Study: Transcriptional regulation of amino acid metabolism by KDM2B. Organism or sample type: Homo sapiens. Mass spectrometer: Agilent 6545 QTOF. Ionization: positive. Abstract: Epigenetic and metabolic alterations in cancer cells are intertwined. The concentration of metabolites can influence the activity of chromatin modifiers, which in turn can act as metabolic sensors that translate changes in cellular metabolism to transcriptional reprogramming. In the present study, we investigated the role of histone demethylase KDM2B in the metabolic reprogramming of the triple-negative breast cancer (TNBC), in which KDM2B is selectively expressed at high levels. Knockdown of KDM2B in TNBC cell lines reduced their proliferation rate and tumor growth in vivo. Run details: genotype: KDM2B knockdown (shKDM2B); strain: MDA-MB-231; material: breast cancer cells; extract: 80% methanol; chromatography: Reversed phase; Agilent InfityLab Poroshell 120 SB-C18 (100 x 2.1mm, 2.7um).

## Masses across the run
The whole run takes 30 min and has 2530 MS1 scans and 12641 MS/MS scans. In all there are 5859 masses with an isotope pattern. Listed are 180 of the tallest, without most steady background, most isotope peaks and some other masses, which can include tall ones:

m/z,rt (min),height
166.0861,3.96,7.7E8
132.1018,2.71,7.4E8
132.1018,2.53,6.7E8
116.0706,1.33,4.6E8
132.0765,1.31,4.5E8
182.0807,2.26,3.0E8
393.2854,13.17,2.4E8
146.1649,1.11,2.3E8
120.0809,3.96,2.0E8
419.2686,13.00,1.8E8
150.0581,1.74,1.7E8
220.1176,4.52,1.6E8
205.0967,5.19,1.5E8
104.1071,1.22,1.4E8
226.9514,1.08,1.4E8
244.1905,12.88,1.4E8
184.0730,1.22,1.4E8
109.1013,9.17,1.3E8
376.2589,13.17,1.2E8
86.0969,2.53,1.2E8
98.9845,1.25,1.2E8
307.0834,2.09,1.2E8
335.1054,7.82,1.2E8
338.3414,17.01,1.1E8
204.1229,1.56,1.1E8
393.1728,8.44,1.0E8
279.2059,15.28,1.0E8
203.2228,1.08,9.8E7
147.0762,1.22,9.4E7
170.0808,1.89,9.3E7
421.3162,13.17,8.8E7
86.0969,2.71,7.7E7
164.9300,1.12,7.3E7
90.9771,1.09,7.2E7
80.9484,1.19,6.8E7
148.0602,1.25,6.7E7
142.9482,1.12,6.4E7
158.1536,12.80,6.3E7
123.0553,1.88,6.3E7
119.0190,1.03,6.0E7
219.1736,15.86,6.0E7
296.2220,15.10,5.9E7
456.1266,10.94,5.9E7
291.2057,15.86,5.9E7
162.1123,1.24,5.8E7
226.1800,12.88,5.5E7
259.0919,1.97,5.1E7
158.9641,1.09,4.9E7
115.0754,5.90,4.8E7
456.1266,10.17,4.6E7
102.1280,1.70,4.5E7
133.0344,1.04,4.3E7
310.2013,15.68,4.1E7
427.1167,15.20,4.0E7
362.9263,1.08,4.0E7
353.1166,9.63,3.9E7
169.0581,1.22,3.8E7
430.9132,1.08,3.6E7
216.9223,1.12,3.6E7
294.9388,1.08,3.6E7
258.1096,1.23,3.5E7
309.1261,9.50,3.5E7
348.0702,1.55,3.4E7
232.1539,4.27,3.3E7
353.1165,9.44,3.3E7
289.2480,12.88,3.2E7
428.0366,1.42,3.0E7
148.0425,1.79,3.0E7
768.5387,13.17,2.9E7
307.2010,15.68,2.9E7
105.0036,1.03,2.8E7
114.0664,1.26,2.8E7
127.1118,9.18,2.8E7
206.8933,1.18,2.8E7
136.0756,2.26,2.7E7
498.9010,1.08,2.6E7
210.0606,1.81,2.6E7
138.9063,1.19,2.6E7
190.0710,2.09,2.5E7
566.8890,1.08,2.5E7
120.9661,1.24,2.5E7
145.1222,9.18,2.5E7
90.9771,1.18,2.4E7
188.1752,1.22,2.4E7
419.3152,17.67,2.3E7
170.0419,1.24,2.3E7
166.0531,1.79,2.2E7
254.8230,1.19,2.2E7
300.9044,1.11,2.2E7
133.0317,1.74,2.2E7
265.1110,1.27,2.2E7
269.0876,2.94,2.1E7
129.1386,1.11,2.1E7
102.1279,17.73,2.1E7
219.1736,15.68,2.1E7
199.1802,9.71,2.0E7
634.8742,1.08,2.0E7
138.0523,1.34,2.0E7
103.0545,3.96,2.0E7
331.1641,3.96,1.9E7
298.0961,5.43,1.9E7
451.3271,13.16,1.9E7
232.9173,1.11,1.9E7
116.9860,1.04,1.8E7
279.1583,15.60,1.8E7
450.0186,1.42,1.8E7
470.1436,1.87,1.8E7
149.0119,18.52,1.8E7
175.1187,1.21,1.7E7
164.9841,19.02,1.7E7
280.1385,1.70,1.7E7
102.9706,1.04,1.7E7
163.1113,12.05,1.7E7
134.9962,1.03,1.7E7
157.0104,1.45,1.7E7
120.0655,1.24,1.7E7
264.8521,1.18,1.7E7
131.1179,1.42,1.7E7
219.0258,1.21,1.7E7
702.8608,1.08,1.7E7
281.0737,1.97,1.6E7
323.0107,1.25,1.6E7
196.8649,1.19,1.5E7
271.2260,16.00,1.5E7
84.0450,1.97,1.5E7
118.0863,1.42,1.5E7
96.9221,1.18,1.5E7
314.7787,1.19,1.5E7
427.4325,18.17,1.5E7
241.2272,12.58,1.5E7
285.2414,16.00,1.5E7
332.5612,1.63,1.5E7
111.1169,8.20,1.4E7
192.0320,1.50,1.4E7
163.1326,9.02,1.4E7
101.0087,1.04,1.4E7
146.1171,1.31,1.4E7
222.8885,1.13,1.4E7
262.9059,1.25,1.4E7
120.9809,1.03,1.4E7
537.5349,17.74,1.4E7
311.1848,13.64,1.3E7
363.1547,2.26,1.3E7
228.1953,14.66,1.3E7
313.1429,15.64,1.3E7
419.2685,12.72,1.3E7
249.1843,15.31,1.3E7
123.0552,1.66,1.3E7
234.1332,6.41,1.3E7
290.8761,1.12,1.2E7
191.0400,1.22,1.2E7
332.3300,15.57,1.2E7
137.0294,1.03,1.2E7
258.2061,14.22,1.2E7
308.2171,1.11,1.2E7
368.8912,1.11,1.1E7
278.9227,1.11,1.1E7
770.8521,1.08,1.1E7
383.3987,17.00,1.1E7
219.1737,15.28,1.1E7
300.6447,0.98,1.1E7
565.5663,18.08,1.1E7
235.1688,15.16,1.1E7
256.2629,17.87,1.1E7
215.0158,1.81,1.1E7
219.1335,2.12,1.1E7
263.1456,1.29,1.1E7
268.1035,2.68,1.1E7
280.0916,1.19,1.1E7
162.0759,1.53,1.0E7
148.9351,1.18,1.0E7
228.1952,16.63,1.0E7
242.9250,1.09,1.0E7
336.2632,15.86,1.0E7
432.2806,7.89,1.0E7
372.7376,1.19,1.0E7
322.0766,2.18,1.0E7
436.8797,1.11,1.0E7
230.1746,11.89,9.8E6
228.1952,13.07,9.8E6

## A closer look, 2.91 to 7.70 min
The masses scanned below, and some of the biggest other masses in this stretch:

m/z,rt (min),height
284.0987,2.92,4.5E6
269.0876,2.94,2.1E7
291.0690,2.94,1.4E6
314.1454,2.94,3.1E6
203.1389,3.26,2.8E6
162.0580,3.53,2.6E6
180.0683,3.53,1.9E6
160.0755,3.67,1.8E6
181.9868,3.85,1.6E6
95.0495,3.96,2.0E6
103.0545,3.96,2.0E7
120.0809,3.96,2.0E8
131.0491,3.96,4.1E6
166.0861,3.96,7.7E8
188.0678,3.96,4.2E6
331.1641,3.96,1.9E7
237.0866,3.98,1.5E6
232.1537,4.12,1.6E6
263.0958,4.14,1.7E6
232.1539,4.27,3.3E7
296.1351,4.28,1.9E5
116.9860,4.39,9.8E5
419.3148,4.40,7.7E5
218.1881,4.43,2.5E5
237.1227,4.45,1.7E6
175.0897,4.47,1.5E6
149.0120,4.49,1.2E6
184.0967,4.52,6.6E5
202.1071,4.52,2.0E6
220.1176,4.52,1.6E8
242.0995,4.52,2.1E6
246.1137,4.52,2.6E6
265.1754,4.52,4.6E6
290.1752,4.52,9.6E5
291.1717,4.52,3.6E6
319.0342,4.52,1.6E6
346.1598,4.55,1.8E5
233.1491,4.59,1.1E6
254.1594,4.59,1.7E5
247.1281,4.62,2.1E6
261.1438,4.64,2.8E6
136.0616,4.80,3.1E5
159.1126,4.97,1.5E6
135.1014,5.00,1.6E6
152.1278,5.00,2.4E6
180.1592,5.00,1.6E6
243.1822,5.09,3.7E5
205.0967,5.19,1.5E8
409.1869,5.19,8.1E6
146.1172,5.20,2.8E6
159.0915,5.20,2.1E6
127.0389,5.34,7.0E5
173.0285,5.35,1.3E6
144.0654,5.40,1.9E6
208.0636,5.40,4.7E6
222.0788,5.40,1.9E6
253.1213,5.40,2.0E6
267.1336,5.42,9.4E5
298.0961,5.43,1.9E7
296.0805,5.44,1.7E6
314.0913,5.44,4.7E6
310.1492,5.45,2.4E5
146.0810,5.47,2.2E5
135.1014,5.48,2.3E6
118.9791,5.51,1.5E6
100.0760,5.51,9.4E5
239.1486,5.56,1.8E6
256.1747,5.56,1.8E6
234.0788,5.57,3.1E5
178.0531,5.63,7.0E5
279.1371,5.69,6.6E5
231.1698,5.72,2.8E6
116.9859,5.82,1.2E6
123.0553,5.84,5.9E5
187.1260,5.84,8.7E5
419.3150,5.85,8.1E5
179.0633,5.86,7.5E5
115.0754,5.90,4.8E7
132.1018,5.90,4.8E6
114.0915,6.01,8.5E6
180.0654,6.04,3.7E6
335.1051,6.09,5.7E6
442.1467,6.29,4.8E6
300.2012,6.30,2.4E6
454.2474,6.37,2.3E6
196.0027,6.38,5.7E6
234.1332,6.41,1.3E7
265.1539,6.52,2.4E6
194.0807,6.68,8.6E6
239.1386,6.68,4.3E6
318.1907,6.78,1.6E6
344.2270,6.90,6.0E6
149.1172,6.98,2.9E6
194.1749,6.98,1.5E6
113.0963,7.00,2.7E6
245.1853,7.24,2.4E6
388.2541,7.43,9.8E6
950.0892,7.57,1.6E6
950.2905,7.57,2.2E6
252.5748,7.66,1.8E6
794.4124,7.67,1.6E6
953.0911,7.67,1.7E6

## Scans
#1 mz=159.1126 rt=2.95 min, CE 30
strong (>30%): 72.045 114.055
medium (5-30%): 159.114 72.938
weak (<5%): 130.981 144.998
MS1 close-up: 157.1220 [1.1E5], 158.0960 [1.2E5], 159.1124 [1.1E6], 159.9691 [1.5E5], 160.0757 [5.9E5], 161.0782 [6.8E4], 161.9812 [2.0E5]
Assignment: Tentatively N,N-dimethylmorpholine-4-carboxamide, CN(C)C(=O)N1CCOCC1 or a related isomer (C7H14N2O2, [M+H]+).
Structure candidates for C7H14N2O2 [M+H]+, most likely first: N,N-dimethylmorpholine-4-carboxamide, CN(C)C(=O)N1CCOCC1 (40%) | something else (60%)
Peaks: 159.114 = C7H15N2O2+ (precursor) | 114.055 = C5H8NO2+ loss of C2H7N | 72.045 = C3H6NO+ loss of C4H9NO

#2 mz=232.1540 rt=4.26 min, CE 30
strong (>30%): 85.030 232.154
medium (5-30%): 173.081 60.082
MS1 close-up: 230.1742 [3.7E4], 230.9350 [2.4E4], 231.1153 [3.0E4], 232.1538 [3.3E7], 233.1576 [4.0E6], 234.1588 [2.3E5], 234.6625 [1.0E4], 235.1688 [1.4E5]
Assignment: Composition C11H22NO4+; not identified further. A better scan would help confirm this.
Peaks: 232.154 = C11H22NO4+ (precursor) | 173.081 = C8H13O4+ loss of C3H9N | 85.030 = C4H5O2+ loss of C7H17NO2 | 60.082 = C3H10N+ loss of C8H12O4

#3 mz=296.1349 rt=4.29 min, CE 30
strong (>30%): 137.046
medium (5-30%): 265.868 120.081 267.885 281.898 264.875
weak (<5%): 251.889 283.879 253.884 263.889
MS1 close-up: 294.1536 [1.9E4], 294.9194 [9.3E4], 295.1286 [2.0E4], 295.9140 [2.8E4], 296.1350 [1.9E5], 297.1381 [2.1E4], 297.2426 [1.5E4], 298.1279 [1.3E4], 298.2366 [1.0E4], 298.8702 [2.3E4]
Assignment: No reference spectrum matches. Ranked ion formulas (unconfirmed): C12H18N5O4+, score 0.44. Low-mass fragments fit 137.046 C5H5N4O+.

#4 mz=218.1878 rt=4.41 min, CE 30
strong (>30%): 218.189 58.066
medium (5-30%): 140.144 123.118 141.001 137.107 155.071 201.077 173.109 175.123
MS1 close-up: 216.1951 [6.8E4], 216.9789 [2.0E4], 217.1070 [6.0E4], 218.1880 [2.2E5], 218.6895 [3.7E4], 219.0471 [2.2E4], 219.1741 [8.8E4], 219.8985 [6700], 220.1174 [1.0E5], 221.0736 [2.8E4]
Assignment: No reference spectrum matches. No confident formula. Low-mass fragments fit 140.144 C9H18N+, 58.066 C3H8N+.

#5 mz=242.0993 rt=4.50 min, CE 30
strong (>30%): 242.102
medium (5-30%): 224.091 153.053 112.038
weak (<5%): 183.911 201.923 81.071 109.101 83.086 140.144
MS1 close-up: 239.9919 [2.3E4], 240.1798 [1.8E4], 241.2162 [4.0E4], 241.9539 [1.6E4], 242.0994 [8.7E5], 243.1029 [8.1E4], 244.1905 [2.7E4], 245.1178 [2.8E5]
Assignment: Composition C9H17NNaO5+; not identified further.
Peaks: 242.102 = C9H17NNaO5+ (precursor) | 224.091 = C9H15NNaO4+ loss of H2O | 153.053 = C6H10NaO3+ loss of C3H7NO2 | 112.038 = C3H7NNaO2+ loss of C6H10O3 | 109.101 = C8H13+ loss of CH4NNaO5 | 83.086 = C6H11+ loss of C3H6NNaO5 | 81.071 = C6H9+ loss of C3H8NNaO5

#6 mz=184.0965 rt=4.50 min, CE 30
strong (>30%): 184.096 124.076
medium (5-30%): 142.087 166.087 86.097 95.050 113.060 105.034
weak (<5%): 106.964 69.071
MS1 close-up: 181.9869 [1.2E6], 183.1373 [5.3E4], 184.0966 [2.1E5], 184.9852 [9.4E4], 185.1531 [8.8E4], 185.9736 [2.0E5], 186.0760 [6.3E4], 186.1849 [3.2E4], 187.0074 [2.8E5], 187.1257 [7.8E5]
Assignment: Composition C9H14NO3+; not identified further.
Peaks: 184.096 = C9H14NO3+ (precursor) | 166.087 = C9H12NO2+ loss of H2O | 142.087 = C7H12NO2+ loss of C2H2O | 124.076 = C7H10NO+ loss of C2H4O2 | 113.060 = C6H9O2+ loss of C3H5NO | 105.034 = C7H5O+ | 95.050 = C6H7O+ loss of C3H7NO2 | 86.097 = C5H12N+ loss of C4H2O3 | 69.071 = C5H9+ loss of C4H5NO3

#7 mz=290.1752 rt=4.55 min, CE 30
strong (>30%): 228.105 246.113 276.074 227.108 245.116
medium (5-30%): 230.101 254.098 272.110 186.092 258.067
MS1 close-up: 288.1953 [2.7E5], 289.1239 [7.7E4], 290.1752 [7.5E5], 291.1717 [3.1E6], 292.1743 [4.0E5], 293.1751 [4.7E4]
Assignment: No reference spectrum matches. No confident formula.

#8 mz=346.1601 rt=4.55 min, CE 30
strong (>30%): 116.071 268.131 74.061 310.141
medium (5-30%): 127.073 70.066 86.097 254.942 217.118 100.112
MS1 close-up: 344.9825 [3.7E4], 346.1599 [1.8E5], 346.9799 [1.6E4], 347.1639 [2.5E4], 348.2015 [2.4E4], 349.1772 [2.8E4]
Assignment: Likely formula C14H23N3O7 ([M+H]+, ion C14H24N3O7+).
Peaks: 310.141 = C14H20N3O5+ loss of 2 H2O | 268.131 = C12H18N3O4+ loss of C2H6O3 | 217.118 = C9H17N2O4+ loss of C5H7NO3 | 116.071 = C5H10NO2+ | 100.112 = C6H14N+ | 86.097 = C5H12N+ | 74.061 = C3H8NO+ | 70.066 = C4H8N+

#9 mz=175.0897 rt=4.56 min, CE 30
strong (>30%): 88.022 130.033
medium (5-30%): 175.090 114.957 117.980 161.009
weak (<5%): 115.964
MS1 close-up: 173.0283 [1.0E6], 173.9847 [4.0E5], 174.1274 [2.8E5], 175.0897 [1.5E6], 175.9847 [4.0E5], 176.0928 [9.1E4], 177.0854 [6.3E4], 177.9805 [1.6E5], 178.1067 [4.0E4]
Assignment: Likely formula C7H14N2OS ([M+H]+, ion C7H15N2OS+).
Structure candidates for C7H14N2OS [M+H]+, most likely first: N,N-dimethylmorpholine-4-carbothioamide, CN(C)C(=S)N1CCOCC1 (37%) | something else (63%)
Peaks: 175.090 = C7H15N2OS+ (precursor) | 130.033 = C5H8NOS+ loss of C2H7N | 88.022 = C3H6NS+ loss of C4H9NO

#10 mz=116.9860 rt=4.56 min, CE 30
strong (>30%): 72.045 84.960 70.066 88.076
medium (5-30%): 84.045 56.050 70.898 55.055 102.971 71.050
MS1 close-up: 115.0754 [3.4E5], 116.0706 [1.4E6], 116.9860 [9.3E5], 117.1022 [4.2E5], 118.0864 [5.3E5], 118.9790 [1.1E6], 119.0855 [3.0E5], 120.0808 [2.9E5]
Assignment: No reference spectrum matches. No confident formula. Precursor loses CH4O to 84.960.

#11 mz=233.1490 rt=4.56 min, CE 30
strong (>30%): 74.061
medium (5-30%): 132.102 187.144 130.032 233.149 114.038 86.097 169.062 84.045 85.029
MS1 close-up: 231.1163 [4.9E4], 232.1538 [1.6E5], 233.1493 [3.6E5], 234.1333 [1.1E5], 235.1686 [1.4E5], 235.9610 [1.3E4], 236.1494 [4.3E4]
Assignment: Likely formula C10H20N2O4 ([M+H]+, ion C10H21N2O4+).
Peaks: 233.149 = C10H21N2O4+ (precursor) | 187.144 = C9H19N2O2+ loss of CH2O2 | 132.102 = C6H14NO2+ loss of C4H7NO2 | 86.097 = C5H12N+ loss of C5H9NO4 | 85.029 = C4H5O2+ loss of C6H16N2O2 | 84.045 = C4H6NO+ loss of C6H15NO3 | 74.061 = C3H8NO+ loss of C7H13NO3

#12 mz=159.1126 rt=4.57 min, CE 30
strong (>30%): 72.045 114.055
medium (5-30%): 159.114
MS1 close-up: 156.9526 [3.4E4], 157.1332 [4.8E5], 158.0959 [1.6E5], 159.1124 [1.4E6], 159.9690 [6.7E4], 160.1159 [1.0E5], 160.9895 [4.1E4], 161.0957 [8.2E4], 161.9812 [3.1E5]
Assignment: Tentatively N,N-dimethylmorpholine-4-carboxamide, CN(C)C(=O)N1CCOCC1 or a related isomer (C7H14N2O2, [M+H]+).
Structure candidates for C7H14N2O2 [M+H]+, most likely first: N,N-dimethylmorpholine-4-carboxamide, CN(C)C(=O)N1CCOCC1 (40%) | something else (60%)
Peaks: 159.114 = C7H15N2O2+ (precursor) | 114.055 = C5H8NO2+ loss of C2H7N | 72.045 = C3H6NO+ loss of C4H9NO

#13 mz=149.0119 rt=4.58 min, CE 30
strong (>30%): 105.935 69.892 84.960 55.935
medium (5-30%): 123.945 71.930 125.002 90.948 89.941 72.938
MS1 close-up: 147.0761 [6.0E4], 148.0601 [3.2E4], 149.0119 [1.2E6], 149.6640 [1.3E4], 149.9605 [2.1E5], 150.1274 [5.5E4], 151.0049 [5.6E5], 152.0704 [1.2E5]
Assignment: Likely inorganic or metal-containing ion.

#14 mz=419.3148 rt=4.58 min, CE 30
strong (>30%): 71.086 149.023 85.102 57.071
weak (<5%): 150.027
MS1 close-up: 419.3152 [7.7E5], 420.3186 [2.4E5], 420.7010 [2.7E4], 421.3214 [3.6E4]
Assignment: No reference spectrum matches. No confident formula. Low-mass fragments fit 85.102 C6H13+, 71.086 C5H11+.

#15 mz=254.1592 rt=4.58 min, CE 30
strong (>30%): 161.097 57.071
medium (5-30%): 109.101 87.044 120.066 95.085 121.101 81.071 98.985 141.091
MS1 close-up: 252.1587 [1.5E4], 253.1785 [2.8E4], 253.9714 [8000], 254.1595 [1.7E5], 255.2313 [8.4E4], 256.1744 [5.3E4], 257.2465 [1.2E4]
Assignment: Ion formula probably C10H24NO6+. The call may need more than this one scan.
Peaks: 141.091 = C8H13O2+ | 121.101 = C9H13+ | 109.101 = C8H13+ | 95.085 = C7H11+ | 87.044 = C4H7O2+ | 81.071 = C6H9+ | 57.071 = C4H9+ loss of C6H15NO6

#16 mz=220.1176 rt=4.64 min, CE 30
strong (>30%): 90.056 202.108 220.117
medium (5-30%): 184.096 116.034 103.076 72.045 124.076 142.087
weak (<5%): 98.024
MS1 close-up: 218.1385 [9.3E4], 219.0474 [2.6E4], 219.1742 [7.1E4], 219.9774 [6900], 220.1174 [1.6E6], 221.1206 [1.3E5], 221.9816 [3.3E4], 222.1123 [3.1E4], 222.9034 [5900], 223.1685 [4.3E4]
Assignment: Putatively pantothenic acid (C9H17NO5, [M+H]+): CC(C)(CO)C(O)C(=O)NCCC(=O)O Isomers are not excluded.
Peaks: 220.117 = C9H18NO5+ (precursor) | 202.108 = C9H16NO4+ loss of H2O | 142.087 = C7H12NO2+ loss of C2H6O3 | 124.076 = C7H10NO+ | 116.034 = C4H6NO3+ loss of C5H12O2 | 103.076 = C5H11O2+ loss of C4H7NO3 | 98.024 = C4H4NO2+ | 90.056 = C3H8NO2+ loss of C6H10O3 | 72.045 = C3H6NO+ loss of C6H12O4

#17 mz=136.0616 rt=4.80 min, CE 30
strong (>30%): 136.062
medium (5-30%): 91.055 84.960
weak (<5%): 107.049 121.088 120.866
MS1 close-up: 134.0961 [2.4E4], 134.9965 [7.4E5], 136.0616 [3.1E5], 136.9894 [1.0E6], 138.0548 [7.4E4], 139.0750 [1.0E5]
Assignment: Ion formula probably C5H6N5+. Possibly formed in the source.

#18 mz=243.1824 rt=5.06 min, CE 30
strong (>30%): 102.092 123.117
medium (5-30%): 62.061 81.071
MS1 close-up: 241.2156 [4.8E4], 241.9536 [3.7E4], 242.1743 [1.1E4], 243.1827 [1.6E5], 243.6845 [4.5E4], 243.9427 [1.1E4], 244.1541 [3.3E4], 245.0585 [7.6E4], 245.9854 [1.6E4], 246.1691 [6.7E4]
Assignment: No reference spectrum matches. No confident formula. Low-mass fragments fit 102.092 C5H12NO+, 81.071 C6H9+.

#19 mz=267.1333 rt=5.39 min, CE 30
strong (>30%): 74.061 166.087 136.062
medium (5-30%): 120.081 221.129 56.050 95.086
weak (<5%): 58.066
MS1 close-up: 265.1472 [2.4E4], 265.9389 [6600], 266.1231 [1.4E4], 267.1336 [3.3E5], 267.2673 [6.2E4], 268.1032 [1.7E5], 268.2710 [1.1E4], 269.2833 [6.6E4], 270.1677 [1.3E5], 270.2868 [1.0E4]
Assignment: Likely H-Thr-Phe-OH, CC(O)C(N)C(=O)NC(Cc1ccccc1)C(=O)O or a close isomer (C13H18N2O4, [M+H]+). Class: Carboxylic acids and derivatives.
Peaks: 221.129 = C12H17N2O2+ loss of CH2O2 | 166.087 = C9H12NO2+ loss of C4H7NO2 | 120.081 = C8H10N+ loss of C5H9NO4 | 95.086 = C7H11+ loss of C6H8N2O4 | 74.061 = C3H8NO+ loss of C10H11NO3 | 58.066 = C3H8N+ | 56.050 = C3H6N+

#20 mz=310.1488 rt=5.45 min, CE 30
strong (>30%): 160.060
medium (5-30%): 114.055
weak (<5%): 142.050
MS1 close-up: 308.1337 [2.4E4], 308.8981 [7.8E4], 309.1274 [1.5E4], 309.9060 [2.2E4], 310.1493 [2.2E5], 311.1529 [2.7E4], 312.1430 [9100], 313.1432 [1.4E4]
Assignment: Likely formula C12H23NO8 ([M+H]+, ion C12H24NO8+).
Structure candidates for C12H23NO8 [M+H]+, most likely first: O=C(O)COCC(=O)NCCOCCOCCOCCO (22%) | something else (78%)
Peaks: 160.060 = C6H10NO4+ loss of C6H14O4 | 142.050 = C6H8NO3+ | 114.055 = C5H8NO2+ loss of C7H16O6

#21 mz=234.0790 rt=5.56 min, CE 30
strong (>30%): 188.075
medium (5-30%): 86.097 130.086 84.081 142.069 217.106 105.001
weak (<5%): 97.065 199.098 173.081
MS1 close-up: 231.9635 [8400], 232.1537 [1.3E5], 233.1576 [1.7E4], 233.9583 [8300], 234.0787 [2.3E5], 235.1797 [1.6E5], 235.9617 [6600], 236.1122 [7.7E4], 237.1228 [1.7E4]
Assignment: Likely formula C9H15NO4S ([M+H]+, ion C9H16NO4S+). Class: Carboxylic acids and derivatives.
Structure candidates for C9H15NO4S [M+H]+, most likely first: CC(C)CC1(C(=O)O)NC(C(=O)O)CS1 (in silico) (15%) | something else (85%)
Peaks: 188.075 = C8H14NO2S+ loss of CH2O2 | 173.081 = C8H13O4+ loss of CH3NS | 142.069 = C7H12NS+ loss of C2H4O4 | 130.086 = C6H12NO2+ loss of C3H4O2S | 105.001 = C3H5O2S+ loss of C6H11NO2 | 97.065 = C6H9O+ loss of C3H7NO3S | 86.097 = C5H12N+ loss of C4H4O4S | 84.081 = C5H10N+ loss of C4H6O4S

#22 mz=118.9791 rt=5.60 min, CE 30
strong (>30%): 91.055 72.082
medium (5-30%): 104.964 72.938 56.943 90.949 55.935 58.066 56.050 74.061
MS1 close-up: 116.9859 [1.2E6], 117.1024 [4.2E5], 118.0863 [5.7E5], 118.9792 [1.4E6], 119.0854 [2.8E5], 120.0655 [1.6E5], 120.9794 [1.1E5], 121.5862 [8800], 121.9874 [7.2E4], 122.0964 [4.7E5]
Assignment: Likely inorganic or metal-containing ion. A better scan would help confirm this.

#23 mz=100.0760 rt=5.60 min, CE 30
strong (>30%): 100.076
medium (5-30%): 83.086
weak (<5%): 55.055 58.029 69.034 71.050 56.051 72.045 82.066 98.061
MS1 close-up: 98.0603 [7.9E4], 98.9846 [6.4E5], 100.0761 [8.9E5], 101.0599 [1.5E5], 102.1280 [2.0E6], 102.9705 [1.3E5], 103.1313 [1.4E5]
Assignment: Ion formula probably C5H10NO+.
Peaks: 100.076 = C5H10NO+ (precursor) | 82.066 = C5H8N+ loss of H2O | 72.045 = C3H6NO+ loss of C2H4 | 71.050 = C4H7O+ loss of CH3N | 69.034 = C4H5O+ loss of CH5N | 58.029 = C2H4NO+ loss of C3H6 | 56.051 = C3H6N+ loss of C2H4O | 55.055 = C4H7+ loss of CH3NO

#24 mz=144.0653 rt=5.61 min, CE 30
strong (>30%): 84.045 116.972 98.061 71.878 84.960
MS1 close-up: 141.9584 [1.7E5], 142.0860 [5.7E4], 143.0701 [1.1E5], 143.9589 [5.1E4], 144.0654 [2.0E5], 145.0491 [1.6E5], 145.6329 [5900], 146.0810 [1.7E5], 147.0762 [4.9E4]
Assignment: Composition C6H10NO3+; not identified further.

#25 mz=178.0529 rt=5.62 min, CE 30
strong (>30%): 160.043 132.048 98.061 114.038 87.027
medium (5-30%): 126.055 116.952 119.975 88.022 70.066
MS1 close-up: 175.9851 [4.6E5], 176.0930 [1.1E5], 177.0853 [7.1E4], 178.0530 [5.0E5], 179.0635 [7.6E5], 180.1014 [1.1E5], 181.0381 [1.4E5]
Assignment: Likely formula C6H11NO3S ([M+H]+, ion C6H12NO3S+).
Peaks: 160.043 = C6H10NO2S+ loss of H2O | 132.048 = C5H10NOS+ loss of CH2O2 | 126.055 = C6H8NO2+ | 119.975 = C2H2NO3S+ loss of C4H10 | 114.038 = C5H8NS+ loss of CH2O2 + H2O | 98.061 = C5H8NO+ loss of CH4O2S | 88.022 = C3H6NS+ loss of C3H6O3 | 87.027 = C4H7S+ loss of C2H5NO3 | 70.066 = C4H8N+ loss of C2H4O3S

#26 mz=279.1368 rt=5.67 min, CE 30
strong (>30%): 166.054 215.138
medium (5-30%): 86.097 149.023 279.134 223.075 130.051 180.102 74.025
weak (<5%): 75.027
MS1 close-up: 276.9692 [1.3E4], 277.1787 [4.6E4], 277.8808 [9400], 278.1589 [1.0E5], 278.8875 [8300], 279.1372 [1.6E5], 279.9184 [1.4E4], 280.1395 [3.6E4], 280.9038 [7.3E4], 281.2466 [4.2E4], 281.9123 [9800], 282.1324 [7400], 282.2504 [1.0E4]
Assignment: Likely formula C11H22N2O4S ([M+H]+, ion C11H23N2O4S+).
Structure candidates for C11H22N2O4S [M+H]+, most likely first: Ile-Met(O), CCC(C)C(N)C(=O)NC(CC[S+](C)[O-])C(=O)O (39%) | CC(C)CC(N)C(=O)NC(CCS(C)=O)C(=O)O (18%) | something else (43%)
Peaks: 223.075 = C7H15N2O4S+ loss of C4H8 | 166.054 = C5H12NO3S+ loss of C6H11NO | 130.051 = C5H8NO3+ loss of C6H15NOS | 86.097 = C5H12N+ loss of C6H11NO4S | 75.027 = C3H7S+ | 74.025 = C2H4NO2+

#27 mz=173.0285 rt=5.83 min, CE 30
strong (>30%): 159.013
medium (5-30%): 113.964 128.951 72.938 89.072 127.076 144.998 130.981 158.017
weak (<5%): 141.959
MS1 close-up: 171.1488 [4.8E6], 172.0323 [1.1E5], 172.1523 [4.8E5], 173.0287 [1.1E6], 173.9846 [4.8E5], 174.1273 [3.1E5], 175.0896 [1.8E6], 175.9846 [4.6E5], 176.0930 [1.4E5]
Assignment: Likely inorganic or metal-containing ion.

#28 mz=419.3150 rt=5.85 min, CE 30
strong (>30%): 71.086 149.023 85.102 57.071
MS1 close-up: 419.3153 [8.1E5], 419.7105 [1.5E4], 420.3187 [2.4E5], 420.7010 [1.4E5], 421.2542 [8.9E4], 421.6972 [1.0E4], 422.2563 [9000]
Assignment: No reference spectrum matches. No confident formula. Low-mass fragments fit 85.102 C6H13+, 71.086 C5H11+.

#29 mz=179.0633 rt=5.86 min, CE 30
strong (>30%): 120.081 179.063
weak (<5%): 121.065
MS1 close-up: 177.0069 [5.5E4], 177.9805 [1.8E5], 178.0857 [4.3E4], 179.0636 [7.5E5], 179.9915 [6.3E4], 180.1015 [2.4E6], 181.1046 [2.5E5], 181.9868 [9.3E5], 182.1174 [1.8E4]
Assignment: Likely formula C9H10N2S ([M+H]+, ion C9H11N2S+).
Peaks: 179.063 = C9H11N2S+ (precursor) | 120.081 = C8H10N+ loss of CHNS

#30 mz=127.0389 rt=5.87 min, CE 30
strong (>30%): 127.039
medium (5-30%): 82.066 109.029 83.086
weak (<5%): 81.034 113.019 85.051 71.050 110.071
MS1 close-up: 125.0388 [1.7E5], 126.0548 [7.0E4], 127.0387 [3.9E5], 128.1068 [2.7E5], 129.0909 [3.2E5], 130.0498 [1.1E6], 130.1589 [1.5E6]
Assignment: Ion formula probably C6H7O3+.

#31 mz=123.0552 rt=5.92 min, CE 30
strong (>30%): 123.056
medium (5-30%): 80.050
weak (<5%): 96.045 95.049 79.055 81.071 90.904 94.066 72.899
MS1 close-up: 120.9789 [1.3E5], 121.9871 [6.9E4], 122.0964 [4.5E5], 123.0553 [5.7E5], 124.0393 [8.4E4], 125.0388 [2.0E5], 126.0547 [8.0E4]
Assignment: Likely Nicotinamide, NC(=O)c1cccnc1 or a close isomer (C6H6N2O, [M+H]+).
Structure candidates for C6H6N2O [M+H]+, most likely first: Nicotinamide, NC(=O)c1cccnc1 (44%) | Isonicotinamide, NC(=O)c1ccncc1 (5%) | something else (51%)
Peaks: 123.056 = C6H7N2O+ (precursor) | 96.045 = C5H6NO+ loss of HCN | 80.050 = C5H6N+ loss of HNCO

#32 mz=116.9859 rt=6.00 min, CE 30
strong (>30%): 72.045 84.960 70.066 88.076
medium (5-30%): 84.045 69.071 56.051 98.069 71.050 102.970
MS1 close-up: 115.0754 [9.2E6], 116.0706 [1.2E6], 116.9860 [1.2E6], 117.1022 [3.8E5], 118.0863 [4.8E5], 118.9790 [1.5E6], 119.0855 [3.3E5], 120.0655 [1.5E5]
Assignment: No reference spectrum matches. No confident formula. Precursor loses CH4O to 84.960.

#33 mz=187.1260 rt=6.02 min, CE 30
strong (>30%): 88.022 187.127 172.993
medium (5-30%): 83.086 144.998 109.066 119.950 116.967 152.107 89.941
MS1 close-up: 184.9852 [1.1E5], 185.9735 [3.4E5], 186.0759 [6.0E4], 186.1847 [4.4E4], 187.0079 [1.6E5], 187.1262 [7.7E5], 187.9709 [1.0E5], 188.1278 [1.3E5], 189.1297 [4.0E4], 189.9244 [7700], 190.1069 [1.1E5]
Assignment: Likely formula C9H18N2S ([M+H]+, ion C9H19N2S+).
Structure candidates for C9H18N2S [M+H]+, most likely first: 3-cyclohexyl-1,1-dimethylthiourea, CN(C)C(=S)NC1CCCCC1 (45%) | something else (55%)
Peaks: 187.127 = C9H19N2S+ (precursor) | 88.022 = C3H6NS+ loss of C6H13N | 83.086 = C6H11+ loss of C3H8N2S

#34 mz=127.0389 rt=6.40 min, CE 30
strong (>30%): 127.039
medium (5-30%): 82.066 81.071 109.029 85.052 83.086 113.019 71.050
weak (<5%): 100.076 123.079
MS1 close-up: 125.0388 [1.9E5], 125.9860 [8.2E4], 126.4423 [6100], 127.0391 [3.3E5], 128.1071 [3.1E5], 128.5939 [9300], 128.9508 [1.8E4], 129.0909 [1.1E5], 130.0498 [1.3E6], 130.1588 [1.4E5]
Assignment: Ion formula probably C6H7O3+.

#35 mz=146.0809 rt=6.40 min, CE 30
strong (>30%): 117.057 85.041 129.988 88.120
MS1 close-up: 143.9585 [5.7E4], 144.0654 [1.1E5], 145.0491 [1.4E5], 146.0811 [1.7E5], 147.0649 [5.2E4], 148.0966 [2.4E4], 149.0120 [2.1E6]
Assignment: Ion formula probably C6H12NO3+. Some main peaks are unassigned, so the spectrum may be mixed.

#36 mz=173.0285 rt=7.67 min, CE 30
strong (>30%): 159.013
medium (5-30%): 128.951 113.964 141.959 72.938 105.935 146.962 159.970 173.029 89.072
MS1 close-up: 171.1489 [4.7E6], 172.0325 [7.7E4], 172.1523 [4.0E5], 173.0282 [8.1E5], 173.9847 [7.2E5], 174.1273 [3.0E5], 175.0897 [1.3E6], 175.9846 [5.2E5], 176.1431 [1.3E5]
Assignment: Likely inorganic or metal-containing ion.

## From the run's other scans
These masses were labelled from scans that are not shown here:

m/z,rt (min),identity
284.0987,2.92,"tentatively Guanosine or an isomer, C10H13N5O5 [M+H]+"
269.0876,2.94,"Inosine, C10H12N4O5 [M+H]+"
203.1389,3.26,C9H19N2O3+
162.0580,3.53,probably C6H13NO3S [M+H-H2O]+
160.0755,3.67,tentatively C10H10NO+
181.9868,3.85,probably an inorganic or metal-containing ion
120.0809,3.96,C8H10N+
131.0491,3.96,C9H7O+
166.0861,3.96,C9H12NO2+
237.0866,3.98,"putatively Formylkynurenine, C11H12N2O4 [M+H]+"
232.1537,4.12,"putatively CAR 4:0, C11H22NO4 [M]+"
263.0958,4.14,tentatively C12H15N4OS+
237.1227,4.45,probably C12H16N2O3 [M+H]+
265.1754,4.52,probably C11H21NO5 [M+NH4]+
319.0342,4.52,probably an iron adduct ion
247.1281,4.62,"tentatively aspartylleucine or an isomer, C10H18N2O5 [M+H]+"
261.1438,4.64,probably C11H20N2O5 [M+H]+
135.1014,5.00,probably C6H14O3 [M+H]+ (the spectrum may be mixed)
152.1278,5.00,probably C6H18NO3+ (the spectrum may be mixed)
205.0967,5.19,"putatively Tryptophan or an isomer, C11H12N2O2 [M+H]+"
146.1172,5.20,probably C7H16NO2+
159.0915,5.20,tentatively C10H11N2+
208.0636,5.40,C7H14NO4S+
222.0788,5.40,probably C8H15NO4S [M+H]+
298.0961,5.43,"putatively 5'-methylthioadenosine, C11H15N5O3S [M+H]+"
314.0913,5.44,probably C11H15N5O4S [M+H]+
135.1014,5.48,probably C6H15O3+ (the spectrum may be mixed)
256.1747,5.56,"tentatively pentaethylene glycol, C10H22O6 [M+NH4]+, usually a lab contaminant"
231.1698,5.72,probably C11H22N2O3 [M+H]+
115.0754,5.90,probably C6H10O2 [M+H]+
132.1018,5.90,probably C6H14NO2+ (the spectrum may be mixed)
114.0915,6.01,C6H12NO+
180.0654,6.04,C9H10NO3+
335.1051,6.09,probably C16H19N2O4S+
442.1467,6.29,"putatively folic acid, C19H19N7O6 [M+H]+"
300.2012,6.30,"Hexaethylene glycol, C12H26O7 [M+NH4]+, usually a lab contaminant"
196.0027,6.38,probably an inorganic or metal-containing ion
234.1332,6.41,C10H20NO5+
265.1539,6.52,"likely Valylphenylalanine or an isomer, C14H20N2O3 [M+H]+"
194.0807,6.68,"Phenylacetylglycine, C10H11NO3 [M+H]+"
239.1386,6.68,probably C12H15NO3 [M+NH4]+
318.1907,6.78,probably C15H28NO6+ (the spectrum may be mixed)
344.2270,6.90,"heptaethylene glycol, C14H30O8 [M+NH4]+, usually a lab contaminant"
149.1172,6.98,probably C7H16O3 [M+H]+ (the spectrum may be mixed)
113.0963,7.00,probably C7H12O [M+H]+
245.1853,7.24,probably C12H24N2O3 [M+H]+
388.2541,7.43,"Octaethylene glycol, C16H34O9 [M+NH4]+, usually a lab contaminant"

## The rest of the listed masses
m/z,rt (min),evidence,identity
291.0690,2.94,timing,probably [M+Na]+ of the molecule that gives 269.0876 (Inosine)
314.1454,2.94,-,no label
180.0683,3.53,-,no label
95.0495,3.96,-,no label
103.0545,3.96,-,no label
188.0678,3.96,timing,probably [M+Na]+ of the molecule that gives 166.0861 (C9H11NO2)
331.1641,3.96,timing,probably [2M+H]+ of the molecule that gives 166.0861 (C9H11NO2)
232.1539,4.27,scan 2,probably C11H22NO4+
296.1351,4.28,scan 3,no label
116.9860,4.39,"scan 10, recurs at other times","no label (perhaps background, or a peak's tail)"
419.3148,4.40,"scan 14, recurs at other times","no label (perhaps background, or a peak's tail)"
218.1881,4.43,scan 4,no label
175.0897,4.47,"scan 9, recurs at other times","probably C7H14N2OS [M+H]+ (perhaps background, or a peak's tail)"
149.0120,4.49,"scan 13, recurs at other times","probably an inorganic or metal-containing ion (perhaps background, or a peak's tail)"
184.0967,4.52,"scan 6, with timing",probably [M+H-2H2O]+ of the molecule that gives 220.1176 (putatively pantothenic acid)
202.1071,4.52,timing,probably [M+H-H2O]+ of the molecule that gives 220.1176 (putatively pantothenic acid)
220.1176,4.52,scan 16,"putatively pantothenic acid, C9H17NO5 [M+H]+"
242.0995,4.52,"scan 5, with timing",probably [M+Na]+ of the molecule that gives 220.1176 (putatively pantothenic acid)
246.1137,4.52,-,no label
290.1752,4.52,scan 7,no label
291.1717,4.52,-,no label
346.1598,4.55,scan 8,probably C14H23N3O7 [M+H]+
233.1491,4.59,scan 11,probably C10H20N2O4 [M+H]+
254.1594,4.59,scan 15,tentatively C10H24NO6+
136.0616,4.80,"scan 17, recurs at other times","tentatively C5H6N5+ (perhaps background, or a peak's tail)"
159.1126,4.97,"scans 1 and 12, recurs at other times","tentatively N,N-dimethylmorpholine-4-carboxamide or an isomer, C7H14N2O2 [M+H]+ (perhaps background, or a peak's tail)"
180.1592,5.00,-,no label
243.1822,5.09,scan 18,no label
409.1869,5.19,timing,probably [2M+H]+ of the molecule that gives 205.0967 (putatively Tryptophan or an isomer)
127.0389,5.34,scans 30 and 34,tentatively C6H7O3+
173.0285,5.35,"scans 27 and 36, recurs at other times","probably an inorganic or metal-containing ion (perhaps background, or a peak's tail)"
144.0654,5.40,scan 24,probably C6H10NO3+
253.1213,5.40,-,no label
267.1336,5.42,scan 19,"likely H-Thr-Phe-OH or an isomer, C13H18N2O4 [M+H]+"
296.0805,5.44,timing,probably [M+H-H2O]+ of the molecule that gives 314.0913 (C11H15N5O4S)
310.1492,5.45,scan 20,probably C12H23NO8 [M+H]+
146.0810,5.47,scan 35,tentatively C6H12NO3+ (the spectrum may be mixed)
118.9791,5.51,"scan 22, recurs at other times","probably an inorganic or metal-containing ion (perhaps background, or a peak's tail)"
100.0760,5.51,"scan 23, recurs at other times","tentatively C5H10NO+ (perhaps background, or a peak's tail)"
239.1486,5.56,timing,"probably [M+H]+ of the molecule that gives 256.1747 (tentatively pentaethylene glycol), usually a lab contaminant"
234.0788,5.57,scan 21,probably C9H15NO4S [M+H]+
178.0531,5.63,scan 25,probably C6H11NO3S [M+H]+
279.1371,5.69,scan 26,probably C11H22N2O4S [M+H]+
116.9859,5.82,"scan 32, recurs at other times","no label (perhaps background, or a peak's tail)"
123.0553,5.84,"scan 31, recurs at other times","likely Nicotinamide or an isomer, C6H6N2O [M+H]+ (perhaps background, or a peak's tail)"
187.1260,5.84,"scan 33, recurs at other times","probably C9H18N2S [M+H]+ (perhaps background, or a peak's tail)"
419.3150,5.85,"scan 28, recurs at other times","no label (perhaps background, or a peak's tail)"
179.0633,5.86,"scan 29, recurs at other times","probably C9H10N2S [M+H]+ (perhaps background, or a peak's tail)"
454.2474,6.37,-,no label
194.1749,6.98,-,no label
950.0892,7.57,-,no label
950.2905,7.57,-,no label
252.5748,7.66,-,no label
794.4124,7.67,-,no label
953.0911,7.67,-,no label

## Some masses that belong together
- At 2.94 min, 2 masses probably come from one molecule, Inosine (C10H12N4O5): 269.0876 [M+H]+ and 291.0690 [M+Na]+.
- At 3.96 min, 3 masses probably come from one molecule, C9H11NO2: 166.0861 [M+H]+, 188.0678 [M+Na]+ and 331.1641 [2M+H]+.
- At 4.52 min, 4 masses probably come from one molecule, putatively pantothenic acid (C9H17NO5): 220.1176 [M+H]+, 242.0995 [M+Na]+, 202.1071 [M+H-H2O]+ and 184.0967 [M+H-2H2O]+.
- At 5.19 min, 2 masses probably come from one molecule, putatively Tryptophan or an isomer (C11H12N2O2): 205.0967 [M+H]+ and 409.1869 [2M+H]+.
- At 5.44 min, 2 masses probably come from one molecule, C11H15N5O4S: 314.0913 [M+H]+ and 296.0805 [M+H-H2O]+.
- At 5.56 min, 2 masses probably come from one molecule, tentatively pentaethylene glycol (C10H22O6), usually a lab contaminant: 256.1747 [M+NH4]+ and 239.1486 [M+H]+.